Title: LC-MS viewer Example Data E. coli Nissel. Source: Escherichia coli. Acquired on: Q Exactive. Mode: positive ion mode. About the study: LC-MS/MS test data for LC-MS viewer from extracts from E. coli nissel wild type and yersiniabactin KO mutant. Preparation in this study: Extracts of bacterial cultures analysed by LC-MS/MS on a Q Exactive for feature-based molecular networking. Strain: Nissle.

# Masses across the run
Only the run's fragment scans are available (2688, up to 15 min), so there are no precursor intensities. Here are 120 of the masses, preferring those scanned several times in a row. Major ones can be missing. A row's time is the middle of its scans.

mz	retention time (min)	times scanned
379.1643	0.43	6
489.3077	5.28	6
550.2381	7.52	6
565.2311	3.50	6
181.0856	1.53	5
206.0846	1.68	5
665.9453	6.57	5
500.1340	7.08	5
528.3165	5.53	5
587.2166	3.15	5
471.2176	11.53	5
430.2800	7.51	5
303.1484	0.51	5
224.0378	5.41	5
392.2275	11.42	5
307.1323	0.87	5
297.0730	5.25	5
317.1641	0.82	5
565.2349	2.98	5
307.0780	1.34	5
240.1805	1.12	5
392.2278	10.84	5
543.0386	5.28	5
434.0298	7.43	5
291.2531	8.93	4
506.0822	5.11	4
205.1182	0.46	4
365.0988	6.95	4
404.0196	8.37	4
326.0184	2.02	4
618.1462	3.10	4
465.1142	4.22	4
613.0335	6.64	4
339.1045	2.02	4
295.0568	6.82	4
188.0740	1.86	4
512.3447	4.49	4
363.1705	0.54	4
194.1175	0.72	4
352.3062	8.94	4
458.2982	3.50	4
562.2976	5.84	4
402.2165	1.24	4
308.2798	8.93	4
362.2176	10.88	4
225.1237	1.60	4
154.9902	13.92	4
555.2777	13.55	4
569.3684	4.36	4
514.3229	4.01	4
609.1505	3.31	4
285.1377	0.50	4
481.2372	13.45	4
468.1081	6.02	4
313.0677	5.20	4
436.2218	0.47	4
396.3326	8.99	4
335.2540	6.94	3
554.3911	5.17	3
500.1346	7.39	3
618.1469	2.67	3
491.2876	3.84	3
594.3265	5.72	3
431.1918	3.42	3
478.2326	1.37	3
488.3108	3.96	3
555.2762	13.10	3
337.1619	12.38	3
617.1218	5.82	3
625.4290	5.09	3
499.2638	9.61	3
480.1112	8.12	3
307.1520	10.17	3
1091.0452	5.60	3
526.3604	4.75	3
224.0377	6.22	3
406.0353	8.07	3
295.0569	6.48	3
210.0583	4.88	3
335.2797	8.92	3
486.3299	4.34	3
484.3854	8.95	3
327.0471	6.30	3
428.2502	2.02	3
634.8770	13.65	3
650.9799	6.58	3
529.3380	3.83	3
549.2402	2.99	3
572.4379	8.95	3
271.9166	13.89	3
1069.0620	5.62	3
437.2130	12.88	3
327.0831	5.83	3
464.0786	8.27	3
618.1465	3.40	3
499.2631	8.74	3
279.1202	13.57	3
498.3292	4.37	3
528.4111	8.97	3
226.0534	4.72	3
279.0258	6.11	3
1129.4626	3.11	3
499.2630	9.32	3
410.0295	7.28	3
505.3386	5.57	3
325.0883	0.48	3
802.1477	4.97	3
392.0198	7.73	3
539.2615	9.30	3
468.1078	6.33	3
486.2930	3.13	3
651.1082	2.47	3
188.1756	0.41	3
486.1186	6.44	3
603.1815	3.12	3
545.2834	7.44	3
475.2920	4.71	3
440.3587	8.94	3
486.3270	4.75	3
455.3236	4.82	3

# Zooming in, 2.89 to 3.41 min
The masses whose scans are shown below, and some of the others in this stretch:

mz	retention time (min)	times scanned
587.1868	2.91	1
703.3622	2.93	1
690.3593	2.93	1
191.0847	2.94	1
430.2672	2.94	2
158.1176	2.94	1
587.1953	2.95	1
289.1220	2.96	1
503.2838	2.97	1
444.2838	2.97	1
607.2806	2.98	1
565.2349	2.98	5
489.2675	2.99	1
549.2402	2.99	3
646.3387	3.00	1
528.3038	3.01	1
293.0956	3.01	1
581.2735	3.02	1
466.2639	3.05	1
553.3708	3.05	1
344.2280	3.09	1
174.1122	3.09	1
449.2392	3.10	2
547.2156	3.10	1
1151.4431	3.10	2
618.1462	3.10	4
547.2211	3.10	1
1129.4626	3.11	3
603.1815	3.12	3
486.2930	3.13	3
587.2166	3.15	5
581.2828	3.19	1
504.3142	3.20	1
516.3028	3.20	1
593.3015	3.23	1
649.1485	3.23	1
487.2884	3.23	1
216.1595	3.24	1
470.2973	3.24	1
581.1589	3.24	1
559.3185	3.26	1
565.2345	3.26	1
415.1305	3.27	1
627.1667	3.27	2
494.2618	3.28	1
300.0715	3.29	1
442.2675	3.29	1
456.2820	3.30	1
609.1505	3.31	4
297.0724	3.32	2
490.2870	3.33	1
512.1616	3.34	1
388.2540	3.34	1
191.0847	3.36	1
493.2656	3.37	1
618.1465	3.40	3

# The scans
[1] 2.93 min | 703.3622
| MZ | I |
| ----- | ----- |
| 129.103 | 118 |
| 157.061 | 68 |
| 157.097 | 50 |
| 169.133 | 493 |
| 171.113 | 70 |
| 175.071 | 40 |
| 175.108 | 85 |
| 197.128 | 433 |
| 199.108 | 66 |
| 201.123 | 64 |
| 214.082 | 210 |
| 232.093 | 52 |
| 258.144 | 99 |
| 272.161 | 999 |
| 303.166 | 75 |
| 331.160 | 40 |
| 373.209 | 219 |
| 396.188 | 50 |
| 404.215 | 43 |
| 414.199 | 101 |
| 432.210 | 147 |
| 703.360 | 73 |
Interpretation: By mass alone: 157.061 C6H9N2O3+, 129.103 C6H13N2O+. No confident formula. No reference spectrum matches.

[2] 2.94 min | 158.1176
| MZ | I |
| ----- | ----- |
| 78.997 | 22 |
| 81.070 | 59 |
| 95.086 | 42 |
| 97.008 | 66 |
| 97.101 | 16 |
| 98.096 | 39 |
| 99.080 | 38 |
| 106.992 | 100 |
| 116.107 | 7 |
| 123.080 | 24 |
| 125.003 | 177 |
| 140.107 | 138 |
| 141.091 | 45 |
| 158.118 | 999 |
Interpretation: The ion is C8H16NO2+. Estimated probability 0.99.
Assigned peaks: 81.070: C6H9+; 95.086: C7H11+; 97.101: C7H13+; 98.096: C6H12N+; 99.080: C6H11O+; 116.107: C6H14NO+; 123.080: C8H11O+; 140.107: C8H14NO+; 141.091: C8H13O2+; 158.118: precursor

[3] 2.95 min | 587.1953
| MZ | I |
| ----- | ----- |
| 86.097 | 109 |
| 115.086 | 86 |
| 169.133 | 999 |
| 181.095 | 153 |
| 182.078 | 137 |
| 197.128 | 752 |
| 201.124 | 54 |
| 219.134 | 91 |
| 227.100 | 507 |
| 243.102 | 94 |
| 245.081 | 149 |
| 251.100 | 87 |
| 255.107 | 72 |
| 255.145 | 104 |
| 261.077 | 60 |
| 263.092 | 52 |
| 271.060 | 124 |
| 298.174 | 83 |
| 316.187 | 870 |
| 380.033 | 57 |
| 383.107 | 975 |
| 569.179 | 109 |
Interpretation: Best ion formula, uncertain: C22H36KN4O12+. Another ion of the same compound would help confirm this. Estimated probability 0.60.
Assigned peaks: 86.097: C5H12N+; 115.086: C5H11N2O+; 169.133: C9H17N2O+; 182.078: C4H12N3O5+; 197.128: C10H17N2O2+; 201.124: C9H17N2O3+; 219.134: C9H19N2O4+; 243.102: C15H15O3+; 251.100: C7H15N4O6+; 255.107: C9H19O8+; 255.145: C11H19N4O3+; 316.187: C14H26N3O5+; 380.033: C9H15KN3O11+

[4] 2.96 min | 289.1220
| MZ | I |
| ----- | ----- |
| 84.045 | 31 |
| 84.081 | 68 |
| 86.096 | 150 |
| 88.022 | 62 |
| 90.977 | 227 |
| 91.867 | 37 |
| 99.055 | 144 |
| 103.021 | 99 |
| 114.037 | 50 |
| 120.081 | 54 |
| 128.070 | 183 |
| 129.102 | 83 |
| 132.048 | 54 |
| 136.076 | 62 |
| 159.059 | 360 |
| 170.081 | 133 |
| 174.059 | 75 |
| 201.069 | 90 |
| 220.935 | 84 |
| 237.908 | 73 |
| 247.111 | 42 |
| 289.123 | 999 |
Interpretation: Best ion formula, uncertain: C12H21N2O4S+. Estimated probability 0.80.
Assigned peaks: 84.045: C4H6NO+; 84.081: C5H10N+; 86.096: C5H12N+; 88.022: C3H6NS+; 99.055: C4H7N2O+; 103.021: C4H7OS+; 114.037: C5H8NS+; 120.081: C8H10N+; 128.070: C6H10NO2+; 129.102: C6H13N2O+; 132.048: C5H10NOS+; 136.076: C8H10NO+; 159.059: C6H11N2OS+; 170.081: C8H12NO3+; 174.059: C7H12NO2S+; 201.069: C8H13N2O2S+; 247.111: C10H19N2O3S+; 289.123: precursor

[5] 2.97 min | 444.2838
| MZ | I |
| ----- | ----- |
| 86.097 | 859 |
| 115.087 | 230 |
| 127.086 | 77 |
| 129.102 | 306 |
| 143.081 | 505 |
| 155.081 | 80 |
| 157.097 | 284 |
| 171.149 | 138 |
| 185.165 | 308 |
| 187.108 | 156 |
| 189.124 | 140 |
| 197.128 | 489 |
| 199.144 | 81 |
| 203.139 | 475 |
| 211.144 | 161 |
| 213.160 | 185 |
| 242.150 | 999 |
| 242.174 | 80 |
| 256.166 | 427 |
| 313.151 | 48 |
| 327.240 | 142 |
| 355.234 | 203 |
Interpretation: C20H38N5O6+; most likely C20H37N5O6 as [M+H]+. No structure assigned. This scan alone may not settle the call. Estimated probability 0.81.
Assigned peaks: 86.097: C5H12N+; 115.087: C5H11N2O+; 127.086: C6H11N2O+; 129.102: C6H13N2O+; 143.081: C6H11N2O2+; 155.081: C7H11N2O2+; 157.097: C7H13N2O2+; 171.149: C9H19N2O+; 185.165: C10H21N2O+; 187.108: C8H15N2O3+; 189.124: C8H17N2O3+; 197.128: C10H17N2O2+; 199.144: C10H19N2O2+; 203.139: C9H19N2O3+; 211.144: C11H19N2O2+; 213.160: C11H21N2O2+; 242.150: C11H20N3O3+; 256.166: C12H22N3O3+; 313.151: C13H21N4O5+; 327.240: C16H31N4O3+; 355.234: C17H31N4O4+

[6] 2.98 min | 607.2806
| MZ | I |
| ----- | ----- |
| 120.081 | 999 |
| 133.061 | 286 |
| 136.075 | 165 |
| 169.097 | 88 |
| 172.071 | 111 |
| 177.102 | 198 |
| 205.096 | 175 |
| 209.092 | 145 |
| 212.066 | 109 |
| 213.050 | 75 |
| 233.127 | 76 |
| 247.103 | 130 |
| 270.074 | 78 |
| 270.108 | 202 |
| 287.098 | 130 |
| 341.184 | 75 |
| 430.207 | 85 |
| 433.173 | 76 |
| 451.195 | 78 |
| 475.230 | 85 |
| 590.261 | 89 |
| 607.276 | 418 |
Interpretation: By mass alone: 172.071 C6H10N3O3+, 120.081 C8H10N+. No confident formula. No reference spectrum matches.

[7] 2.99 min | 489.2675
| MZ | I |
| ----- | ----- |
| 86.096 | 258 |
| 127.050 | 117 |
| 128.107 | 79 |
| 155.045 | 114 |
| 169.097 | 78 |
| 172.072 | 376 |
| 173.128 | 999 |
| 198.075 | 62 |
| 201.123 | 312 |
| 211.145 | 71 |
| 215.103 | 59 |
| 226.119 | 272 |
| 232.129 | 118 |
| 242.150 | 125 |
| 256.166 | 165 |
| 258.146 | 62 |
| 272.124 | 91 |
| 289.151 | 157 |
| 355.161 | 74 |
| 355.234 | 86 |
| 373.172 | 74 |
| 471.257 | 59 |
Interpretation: By mass alone: 173.128 C8H17N2O2+, 172.072 C6H10N3O3+, 155.045 C6H7N2O3+, 128.107 C7H14NO+, 127.050 C5H7N2O2+, 86.096 C5H12N+. No confident formula. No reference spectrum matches.

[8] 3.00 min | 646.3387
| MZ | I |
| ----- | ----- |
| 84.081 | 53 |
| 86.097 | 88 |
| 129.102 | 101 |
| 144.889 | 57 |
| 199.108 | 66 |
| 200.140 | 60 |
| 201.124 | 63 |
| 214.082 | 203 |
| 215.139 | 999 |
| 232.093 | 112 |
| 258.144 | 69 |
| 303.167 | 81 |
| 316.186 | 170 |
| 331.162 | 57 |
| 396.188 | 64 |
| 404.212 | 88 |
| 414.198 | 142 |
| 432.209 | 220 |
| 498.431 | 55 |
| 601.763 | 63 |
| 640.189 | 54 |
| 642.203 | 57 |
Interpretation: By mass alone: 86.097 C5H12N+, 84.081 C5H10N+. No confident formula. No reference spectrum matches.

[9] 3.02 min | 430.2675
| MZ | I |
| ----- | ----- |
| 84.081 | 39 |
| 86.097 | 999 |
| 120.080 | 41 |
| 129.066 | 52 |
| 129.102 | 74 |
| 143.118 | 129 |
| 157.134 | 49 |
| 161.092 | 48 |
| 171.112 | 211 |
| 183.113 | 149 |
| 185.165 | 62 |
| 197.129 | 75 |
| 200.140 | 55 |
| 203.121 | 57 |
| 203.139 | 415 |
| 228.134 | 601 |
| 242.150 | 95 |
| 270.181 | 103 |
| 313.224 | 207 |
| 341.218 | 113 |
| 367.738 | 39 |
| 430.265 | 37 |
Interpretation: Best ion formula, uncertain: C19H36N5O6+. The call may need more than this one scan. Estimated probability 0.57.
Assigned peaks: 86.097: C5H12N+; 120.080: C8H10N+; 129.066: C5H9N2O2+; 129.102: C6H13N2O+; 143.118: C7H15N2O+; 157.134: C8H17N2O+; 161.092: C6H13N2O3+; 171.112: C8H15N2O2+; 183.113: C9H15N2O2+; 185.165: C10H21N2O+; 197.129: C10H17N2O2+; 200.140: C9H18N3O2+; 203.139: C9H19N2O3+; 228.134: C10H18N3O3+; 242.150: C11H20N3O3+; 270.181: C13H24N3O3+; 313.224: C15H29N4O3+; 341.218: C16H29N4O4+; 430.265: precursor

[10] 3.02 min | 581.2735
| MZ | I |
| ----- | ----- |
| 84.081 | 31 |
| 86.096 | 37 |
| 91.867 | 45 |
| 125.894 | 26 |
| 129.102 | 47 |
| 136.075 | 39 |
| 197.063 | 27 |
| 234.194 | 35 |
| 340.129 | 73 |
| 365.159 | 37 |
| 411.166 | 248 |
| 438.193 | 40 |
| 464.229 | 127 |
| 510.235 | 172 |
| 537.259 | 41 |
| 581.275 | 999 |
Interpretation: By mass alone: 86.096 C5H12N+, 84.081 C5H10N+. No confident formula. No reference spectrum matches.

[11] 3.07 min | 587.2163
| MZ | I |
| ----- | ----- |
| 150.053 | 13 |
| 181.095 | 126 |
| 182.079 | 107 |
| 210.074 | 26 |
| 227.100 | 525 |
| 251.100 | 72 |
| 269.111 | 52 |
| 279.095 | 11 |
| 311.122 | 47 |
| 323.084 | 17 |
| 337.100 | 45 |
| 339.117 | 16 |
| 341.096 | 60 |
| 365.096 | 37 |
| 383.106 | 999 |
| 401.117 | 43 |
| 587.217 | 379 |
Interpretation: [M+Na]+ of C22H36N4O13, probably Aerobactin, CC(=O)N(O)CCCCC(NC(=O)CC(O)(CC(=O)NC(CCCCN(O)C(C)=O)C(=O)O)C(=O)O)C(=O)O. Estimated probability 0.74. Class: Carboxylic acids and derivatives.
Candidates for C22H36N4O13 [M+Na]+, with the chance of each: 0.74 Aerobactin, CC(=O)N(O)CCCCC(NC(=O)CC(O)(CC(=O)NC(CCCCN(O)C(C)=O)C(=O)O)C(=O)O)C(=O)O; 0.03 CC(=O)N(O)CCCCC(NC(=O)CC(O)(CC(=O)O)C(=O)NC(CCCCN(O)C(C)=O)C(=O)O)C(=O)O (in silico); 0.23 not listed
Assigned peaks: 181.095: C7H14N2NaO2+; 182.079: C7H13NNaO3+; 227.100: C8H16N2NaO4+; 251.100: C10H16N2NaO4+; 311.122: C12H20N2NaO6+; 587.217: precursor

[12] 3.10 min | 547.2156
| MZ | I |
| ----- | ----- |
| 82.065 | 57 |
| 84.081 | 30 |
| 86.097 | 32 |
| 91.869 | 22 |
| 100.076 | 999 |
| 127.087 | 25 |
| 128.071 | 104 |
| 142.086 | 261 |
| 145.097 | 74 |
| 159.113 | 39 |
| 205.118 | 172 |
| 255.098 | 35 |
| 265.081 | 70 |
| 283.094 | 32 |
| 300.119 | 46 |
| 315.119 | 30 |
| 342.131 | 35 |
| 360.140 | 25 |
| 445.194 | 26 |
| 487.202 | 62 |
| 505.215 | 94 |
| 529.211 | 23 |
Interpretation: By mass alone: 145.097 C6H13N2O2+, 142.086 C7H12NO2+, 128.071 C6H10NO2+, 100.076 C5H10NO+, 82.065 C5H8N+. No confident formula. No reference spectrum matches.

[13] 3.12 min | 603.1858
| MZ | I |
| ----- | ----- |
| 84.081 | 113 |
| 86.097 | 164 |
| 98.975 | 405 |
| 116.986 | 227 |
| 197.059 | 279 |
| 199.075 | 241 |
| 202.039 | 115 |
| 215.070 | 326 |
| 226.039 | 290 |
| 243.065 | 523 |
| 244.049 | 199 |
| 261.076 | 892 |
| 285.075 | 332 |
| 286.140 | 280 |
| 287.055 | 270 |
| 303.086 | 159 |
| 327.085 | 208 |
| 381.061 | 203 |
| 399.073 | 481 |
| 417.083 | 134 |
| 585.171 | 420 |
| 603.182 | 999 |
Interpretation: By mass alone: 86.097 C5H12N+, 84.081 C5H10N+. No confident formula. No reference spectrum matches.

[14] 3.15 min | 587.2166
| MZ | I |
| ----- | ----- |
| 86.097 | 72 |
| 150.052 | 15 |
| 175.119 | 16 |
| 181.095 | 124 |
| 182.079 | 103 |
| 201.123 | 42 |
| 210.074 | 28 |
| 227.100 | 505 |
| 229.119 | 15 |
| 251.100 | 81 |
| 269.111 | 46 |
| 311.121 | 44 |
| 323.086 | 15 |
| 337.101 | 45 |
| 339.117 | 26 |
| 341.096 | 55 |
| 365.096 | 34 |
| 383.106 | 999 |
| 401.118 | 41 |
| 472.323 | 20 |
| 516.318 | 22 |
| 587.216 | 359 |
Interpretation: [M+Na]+ of C22H36N4O13, probably Aerobactin, CC(=O)N(O)CCCCC(NC(=O)CC(O)(CC(=O)NC(CCCCN(O)C(C)=O)C(=O)O)C(=O)O)C(=O)O. Estimated probability 0.74. Class: Carboxylic acids and derivatives.
Candidates for C22H36N4O13 [M+Na]+, with the chance of each: 0.74 Aerobactin, CC(=O)N(O)CCCCC(NC(=O)CC(O)(CC(=O)NC(CCCCN(O)C(C)=O)C(=O)O)C(=O)O)C(=O)O; 0.03 CC(=O)N(O)CCCCC(NC(=O)CC(O)(CC(=O)O)C(=O)NC(CCCCN(O)C(C)=O)C(=O)O)C(=O)O (in silico); 0.23 not listed
Assigned peaks: 86.097: C5H12N+; 181.095: C7H14N2NaO2+; 182.079: C7H13NNaO3+; 201.123: C9H17N2O3+; 227.100: C8H16N2NaO4+; 251.100: C10H16N2NaO4+; 269.111: C10H18N2NaO5+; 337.101: C13H18N2NaO7+; 341.096: C12H18N2NaO8+; 587.216: precursor

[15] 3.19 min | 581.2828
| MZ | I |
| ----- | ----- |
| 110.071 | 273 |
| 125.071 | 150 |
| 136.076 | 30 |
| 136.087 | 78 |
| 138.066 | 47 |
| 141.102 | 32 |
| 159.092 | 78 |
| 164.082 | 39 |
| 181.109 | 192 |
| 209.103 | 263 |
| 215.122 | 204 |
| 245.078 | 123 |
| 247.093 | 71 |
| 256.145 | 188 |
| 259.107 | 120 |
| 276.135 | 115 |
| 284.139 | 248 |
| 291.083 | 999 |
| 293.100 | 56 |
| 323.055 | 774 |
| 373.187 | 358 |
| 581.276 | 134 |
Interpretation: Best ion formula, uncertain: C28H37N8O6+. Estimated probability 0.60.
Assigned peaks: 110.071: C5H8N3+; 125.071: C6H9N2O+; 136.087: C7H10N3+; 138.066: C6H8N3O+; 159.092: C10H11N2+; 181.109: C8H13N4O+; 209.103: C9H13N4O2+; 256.145: C15H18N3O+; 259.107: C14H15N2O3+; 276.135: C14H18N3O3+; 284.139: C16H18N3O2+; 291.083: C11H11N6O4+; 293.100: C11H13N6O4+; 323.055: C18H11O6+

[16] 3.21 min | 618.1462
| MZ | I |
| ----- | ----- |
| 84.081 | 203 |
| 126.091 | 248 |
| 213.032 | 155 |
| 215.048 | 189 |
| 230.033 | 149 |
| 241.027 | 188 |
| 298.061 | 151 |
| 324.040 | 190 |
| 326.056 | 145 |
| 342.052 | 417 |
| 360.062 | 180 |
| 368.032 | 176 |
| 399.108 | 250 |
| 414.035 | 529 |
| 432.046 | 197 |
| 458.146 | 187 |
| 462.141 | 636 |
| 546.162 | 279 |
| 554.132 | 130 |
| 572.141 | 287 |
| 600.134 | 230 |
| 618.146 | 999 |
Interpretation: Losses from the precursor: H2O to 600.134, CH2O2 to 572.141. By mass alone: 126.091 C7H12NO+, 84.081 C5H10N+. Candidate ion formulas, none certain: C20H34N3O15P2+, score 0.30. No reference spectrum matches.

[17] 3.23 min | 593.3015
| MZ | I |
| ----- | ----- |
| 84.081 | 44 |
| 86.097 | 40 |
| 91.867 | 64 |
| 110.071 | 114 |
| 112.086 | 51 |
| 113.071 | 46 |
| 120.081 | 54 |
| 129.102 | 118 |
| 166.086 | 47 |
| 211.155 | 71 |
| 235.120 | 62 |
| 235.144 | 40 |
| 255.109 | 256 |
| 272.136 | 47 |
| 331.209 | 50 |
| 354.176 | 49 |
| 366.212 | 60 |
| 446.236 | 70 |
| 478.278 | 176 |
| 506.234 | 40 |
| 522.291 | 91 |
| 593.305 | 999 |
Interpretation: By mass alone: 120.081 C8H10N+, 113.071 C5H9N2O+, 112.086 C5H10N3+, 110.071 C5H8N3+, 86.097 C5H12N+, 84.081 C5H10N+. No confident formula. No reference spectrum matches.

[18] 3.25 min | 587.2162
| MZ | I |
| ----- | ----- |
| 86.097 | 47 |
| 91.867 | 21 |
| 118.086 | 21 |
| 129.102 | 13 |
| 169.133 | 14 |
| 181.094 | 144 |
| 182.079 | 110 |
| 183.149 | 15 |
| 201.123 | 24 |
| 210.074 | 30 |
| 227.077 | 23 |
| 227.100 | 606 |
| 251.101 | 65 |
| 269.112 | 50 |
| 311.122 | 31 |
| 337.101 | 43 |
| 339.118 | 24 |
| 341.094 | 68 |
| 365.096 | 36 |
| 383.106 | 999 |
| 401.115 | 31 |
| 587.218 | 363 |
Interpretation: [M+Na]+ of C22H36N4O13, probably Aerobactin, CC(=O)N(O)CCCCC(NC(=O)CC(O)(CC(=O)NC(CCCCN(O)C(C)=O)C(=O)O)C(=O)O)C(=O)O. Estimated probability 0.74. Class: Carboxylic acids and derivatives.
Candidates for C22H36N4O13 [M+Na]+, with the chance of each: 0.74 Aerobactin, CC(=O)N(O)CCCCC(NC(=O)CC(O)(CC(=O)NC(CCCCN(O)C(C)=O)C(=O)O)C(=O)O)C(=O)O; 0.03 CC(=O)N(O)CCCCC(NC(=O)CC(O)(CC(=O)O)C(=O)NC(CCCCN(O)C(C)=O)C(=O)O)C(=O)O (in silico); 0.23 not listed
Assigned peaks: 86.097: C5H12N+; 181.094: C7H14N2NaO2+; 182.079: C7H13NNaO3+; 227.100: C8H16N2NaO4+; 251.101: C10H16N2NaO4+; 269.112: C10H18N2NaO5+; 337.101: C13H18N2NaO7+; 341.094: C9H17N4O10+; 587.218: precursor

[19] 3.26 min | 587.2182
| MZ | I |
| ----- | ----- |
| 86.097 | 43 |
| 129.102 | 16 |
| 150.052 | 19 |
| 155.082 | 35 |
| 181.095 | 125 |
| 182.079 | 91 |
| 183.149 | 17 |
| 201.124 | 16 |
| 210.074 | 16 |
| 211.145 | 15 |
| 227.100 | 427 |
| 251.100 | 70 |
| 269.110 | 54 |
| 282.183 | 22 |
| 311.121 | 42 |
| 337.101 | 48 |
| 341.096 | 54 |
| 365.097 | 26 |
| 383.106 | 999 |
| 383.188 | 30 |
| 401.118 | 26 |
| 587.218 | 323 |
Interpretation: [M+Na]+ of C22H36N4O13, probably Aerobactin, CC(=O)N(O)CCCCC(NC(=O)CC(O)(CC(=O)NC(CCCCN(O)C(C)=O)C(=O)O)C(=O)O)C(=O)O. Estimated probability 0.74. Class: Carboxylic acids and derivatives.
Candidates for C22H36N4O13 [M+Na]+, with the chance of each: 0.74 Aerobactin, CC(=O)N(O)CCCCC(NC(=O)CC(O)(CC(=O)NC(CCCCN(O)C(C)=O)C(=O)O)C(=O)O)C(=O)O; 0.03 CC(=O)N(O)CCCCC(NC(=O)CC(O)(CC(=O)O)C(=O)NC(CCCCN(O)C(C)=O)C(=O)O)C(=O)O (in silico); 0.23 not listed
Assigned peaks: 86.097: C5H12N+; 181.095: C7H14N2NaO2+; 182.079: C7H13NNaO3+; 227.100: C8H16N2NaO4+; 251.100: C10H16N2NaO4+; 337.101: C13H18N2NaO7+; 587.218: precursor

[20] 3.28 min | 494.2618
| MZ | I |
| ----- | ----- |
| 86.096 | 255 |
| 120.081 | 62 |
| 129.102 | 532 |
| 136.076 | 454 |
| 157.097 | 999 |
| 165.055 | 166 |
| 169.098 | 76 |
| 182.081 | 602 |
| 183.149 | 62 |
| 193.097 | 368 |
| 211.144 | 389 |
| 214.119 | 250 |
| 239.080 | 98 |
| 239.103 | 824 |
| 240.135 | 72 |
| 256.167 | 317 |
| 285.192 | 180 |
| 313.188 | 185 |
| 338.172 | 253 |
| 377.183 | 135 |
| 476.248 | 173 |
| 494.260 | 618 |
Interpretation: By mass alone: 157.097 C7H13N2O2+, 129.102 C6H13N2O+, 120.081 C8H10N+, 86.096 C5H12N+. Candidate ion formulas, none certain: C23H36N5O7+, score 0.27. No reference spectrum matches.

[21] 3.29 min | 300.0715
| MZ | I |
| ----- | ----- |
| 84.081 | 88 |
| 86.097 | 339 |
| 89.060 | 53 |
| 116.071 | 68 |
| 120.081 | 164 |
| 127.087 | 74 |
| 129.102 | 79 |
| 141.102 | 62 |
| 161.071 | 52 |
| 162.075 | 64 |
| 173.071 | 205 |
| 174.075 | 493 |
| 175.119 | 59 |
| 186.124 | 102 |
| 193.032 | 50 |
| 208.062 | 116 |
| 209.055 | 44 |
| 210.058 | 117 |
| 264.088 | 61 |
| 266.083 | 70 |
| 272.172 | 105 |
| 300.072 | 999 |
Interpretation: Losses from the precursor: H2S to 266.083. By mass alone: 116.071 C5H10NO2+, 89.060 C4H9O2+, 86.097 C5H12N+, 84.081 C5H10N+. No confident formula. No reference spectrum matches.

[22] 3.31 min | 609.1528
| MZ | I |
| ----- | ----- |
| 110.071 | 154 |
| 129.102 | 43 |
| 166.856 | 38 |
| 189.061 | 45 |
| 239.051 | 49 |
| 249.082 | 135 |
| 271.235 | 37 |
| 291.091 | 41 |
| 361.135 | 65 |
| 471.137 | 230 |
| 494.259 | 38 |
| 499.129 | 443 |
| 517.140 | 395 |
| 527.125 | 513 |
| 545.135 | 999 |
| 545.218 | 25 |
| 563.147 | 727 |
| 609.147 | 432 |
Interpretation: Losses from the precursor: CH2O2 to 563.147, CH2O2 + H2O to 545.135. By mass alone: 110.071 C5H8N3+. Candidate ion formulas, none certain: C21H29N4O17+, score 0.24. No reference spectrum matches.

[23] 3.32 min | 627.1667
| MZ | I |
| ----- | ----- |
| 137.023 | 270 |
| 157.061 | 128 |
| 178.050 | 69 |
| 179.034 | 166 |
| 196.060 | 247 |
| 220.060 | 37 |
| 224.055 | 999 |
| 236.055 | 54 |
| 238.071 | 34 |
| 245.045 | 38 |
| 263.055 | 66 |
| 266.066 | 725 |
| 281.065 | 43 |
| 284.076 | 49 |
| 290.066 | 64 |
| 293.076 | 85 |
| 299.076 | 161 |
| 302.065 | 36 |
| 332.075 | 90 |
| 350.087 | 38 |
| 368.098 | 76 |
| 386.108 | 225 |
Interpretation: C26H31N2O16+; most likely C26H30N2O16 as [M+H]+. No structure assigned. Estimated probability 0.99. Class: Peptidomimetics.
Candidates for C26H30N2O16 [M+H]+, with the chance of each: 0.20 O=C(NC(COC(=O)C(CO)NC(=O)c1cccc(O)c1O)C(=O)O)c1cc(C2OC(CO)C(O)C(O)C2O)cc(O)c1O; 0.12 O=C(NC(COC(=O)C(CO)NC(=O)c1cc(C2OC(CO)C(O)C(O)C2O)cc(O)c1O)C(=O)O)c1cccc(O)c1O; 0.68 not listed
Assigned peaks: 137.023: C7H5O3+; 157.061: C6H9N2O3+; 178.050: C9H8NO3+; 179.034: C9H7O4+; 196.060: C9H10NO4+; 224.055: C10H10NO5+; 236.055: C11H10NO5+; 263.055: C13H11O6+; 266.066: C12H12NO6+; 281.065: C13H13O7+; 284.076: C12H14NO7+; 290.066: C14H12NO6+; 293.076: C13H13N2O6+; 299.076: C13H15O8+; 332.075: C16H14NO7+; 368.098: C16H18NO9+; 386.108: C16H20NO10+

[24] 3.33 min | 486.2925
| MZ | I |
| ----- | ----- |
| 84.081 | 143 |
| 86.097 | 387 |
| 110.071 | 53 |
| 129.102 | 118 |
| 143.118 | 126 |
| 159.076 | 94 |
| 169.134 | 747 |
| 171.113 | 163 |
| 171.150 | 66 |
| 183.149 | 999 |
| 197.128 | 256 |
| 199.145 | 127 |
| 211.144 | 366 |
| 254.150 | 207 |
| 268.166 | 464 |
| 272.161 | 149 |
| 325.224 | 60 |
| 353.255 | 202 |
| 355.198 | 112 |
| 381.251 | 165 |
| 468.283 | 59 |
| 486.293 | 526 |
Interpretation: C22H40N5O7+; most likely C22H39N5O7 as [M+H]+. No structure assigned. Estimated probability 0.87. Class: Polypeptides. This scan alone may not settle the call.
Assigned peaks: 84.081: C5H10N+; 86.097: C5H12N+; 110.071: C5H8N3+; 129.102: C6H13N2O+; 143.118: C7H15N2O+; 159.076: C6H11N2O3+; 169.134: C9H17N2O+; 171.113: C8H15N2O2+; 171.150: C9H19N2O+; 183.149: C10H19N2O+; 197.128: C10H17N2O2+; 199.145: C10H19N2O2+; 211.144: C11H19N2O2+; 254.150: C12H20N3O3+; 268.166: C13H22N3O3+; 272.161: C12H22N3O4+; 325.224: C16H29N4O3+; 355.198: C16H27N4O5+; 381.251: C19H33N4O4+; 468.283: C22H38N5O6+; 486.293: precursor

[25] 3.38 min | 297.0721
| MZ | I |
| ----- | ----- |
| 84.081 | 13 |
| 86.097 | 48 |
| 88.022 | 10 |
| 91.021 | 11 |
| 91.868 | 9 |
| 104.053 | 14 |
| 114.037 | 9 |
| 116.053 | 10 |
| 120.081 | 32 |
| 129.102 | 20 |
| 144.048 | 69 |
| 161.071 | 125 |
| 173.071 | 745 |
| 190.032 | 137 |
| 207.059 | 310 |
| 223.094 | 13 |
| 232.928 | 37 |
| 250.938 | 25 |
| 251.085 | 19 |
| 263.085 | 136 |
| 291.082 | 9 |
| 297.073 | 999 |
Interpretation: Best ion formula, uncertain: C13H17N2O2S2+. Estimated probability 0.50.
Candidates for C13H16N2O2S2 [M+H]+, with the chance of each: 0.26 OCC1CSC(C2CSC(c3ccccc3O)=N2)N1; 0.74 not listed
Assigned peaks: 86.097: C5H12N+; 120.081: C8H10N+; 144.048: C6H10NOS+; 161.071: C9H9N2O+; 173.071: C10H9N2O+; 190.032: C10H8NOS+; 207.059: C10H11N2OS+; 263.085: C13H15N2O2S+; 297.073: precursor

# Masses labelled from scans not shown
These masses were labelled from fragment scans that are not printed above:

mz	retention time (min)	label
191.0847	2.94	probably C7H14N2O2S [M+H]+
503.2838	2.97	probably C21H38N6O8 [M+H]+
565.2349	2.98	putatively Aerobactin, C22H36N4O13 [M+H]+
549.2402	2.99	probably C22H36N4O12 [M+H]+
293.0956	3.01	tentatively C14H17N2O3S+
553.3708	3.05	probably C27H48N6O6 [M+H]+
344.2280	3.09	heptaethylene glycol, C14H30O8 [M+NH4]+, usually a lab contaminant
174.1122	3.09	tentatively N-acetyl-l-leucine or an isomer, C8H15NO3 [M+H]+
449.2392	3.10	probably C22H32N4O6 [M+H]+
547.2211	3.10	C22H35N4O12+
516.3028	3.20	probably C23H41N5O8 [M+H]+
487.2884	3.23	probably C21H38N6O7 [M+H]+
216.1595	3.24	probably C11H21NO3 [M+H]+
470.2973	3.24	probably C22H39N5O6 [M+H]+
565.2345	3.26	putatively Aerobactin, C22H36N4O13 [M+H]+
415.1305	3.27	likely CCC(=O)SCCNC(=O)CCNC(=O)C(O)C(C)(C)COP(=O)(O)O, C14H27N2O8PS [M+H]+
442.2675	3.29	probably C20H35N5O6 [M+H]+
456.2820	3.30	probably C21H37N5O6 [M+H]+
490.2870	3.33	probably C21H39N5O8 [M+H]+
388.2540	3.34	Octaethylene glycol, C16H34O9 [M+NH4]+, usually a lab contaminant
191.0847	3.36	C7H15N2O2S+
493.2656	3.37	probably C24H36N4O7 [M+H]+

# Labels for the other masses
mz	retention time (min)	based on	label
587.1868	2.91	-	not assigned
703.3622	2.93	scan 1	not assigned
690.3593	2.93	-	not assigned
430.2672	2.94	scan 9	tentatively C19H36N5O6+
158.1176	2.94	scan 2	C8H16NO2+
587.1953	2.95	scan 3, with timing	probably [M+K]+ of the molecule that gives 549.2402 (C22H36N4O12)
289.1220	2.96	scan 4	tentatively C12H21N2O4S+
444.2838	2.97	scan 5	probably C20H37N5O6 [M+H]+
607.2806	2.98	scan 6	not assigned
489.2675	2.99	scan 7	not assigned
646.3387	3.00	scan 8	not assigned
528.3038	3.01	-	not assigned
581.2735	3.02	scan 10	not assigned
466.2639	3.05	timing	probably [M+Na]+ of the molecule that gives 444.2838 (C20H37N5O6)
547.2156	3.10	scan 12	not assigned
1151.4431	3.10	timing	probably [2M+Na]+ of the molecule that gives 587.2166 (likely Aerobactin)
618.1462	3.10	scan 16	not assigned
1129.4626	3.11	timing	probably [2M+H]+ of the molecule that gives 587.2166 (likely Aerobactin)
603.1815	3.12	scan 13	not assigned
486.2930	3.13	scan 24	probably C22H39N5O7 [M+H]+
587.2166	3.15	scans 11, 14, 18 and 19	likely Aerobactin, C22H36N4O13 [M+Na]+
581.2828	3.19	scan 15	tentatively C28H37N8O6+
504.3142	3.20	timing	probably [M+NH4]+ of the molecule that gives 487.2884 (C21H38N6O7)
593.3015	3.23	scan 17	not assigned
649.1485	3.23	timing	probably [M+Na]+ of the molecule that gives 627.1667 (C26H30N2O16)
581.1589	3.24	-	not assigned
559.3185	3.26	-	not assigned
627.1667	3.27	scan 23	probably C26H30N2O16 [M+H]+
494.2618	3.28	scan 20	not assigned
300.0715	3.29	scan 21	not assigned
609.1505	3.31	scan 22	not assigned
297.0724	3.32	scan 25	tentatively C13H17N2O2S2+
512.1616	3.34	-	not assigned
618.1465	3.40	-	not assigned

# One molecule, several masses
- At 2.97 min, 2 masses probably come from one molecule, C20H37N5O6: 444.2838 [M+H]+ and 466.2639 [M+Na]+.
- At 2.99 min, 2 masses probably come from one molecule, C22H36N4O12: 549.2402 [M+H]+ and 587.1953 [M+K]+.
- At 3.15 min, 3 masses probably come from one molecule, likely Aerobactin (C22H36N4O13): 587.2166 [M+Na]+, 1129.4626 [2M+H]+ and 1151.4431 [2M+Na]+.
- At 3.23 min, 2 masses probably come from one molecule, C21H38N6O7: 487.2884 [M+H]+ and 504.3142 [M+NH4]+.
- At 3.27 min, 2 masses probably come from one molecule, C26H30N2O16: 627.1667 [M+H]+ and 649.1485 [M+Na]+.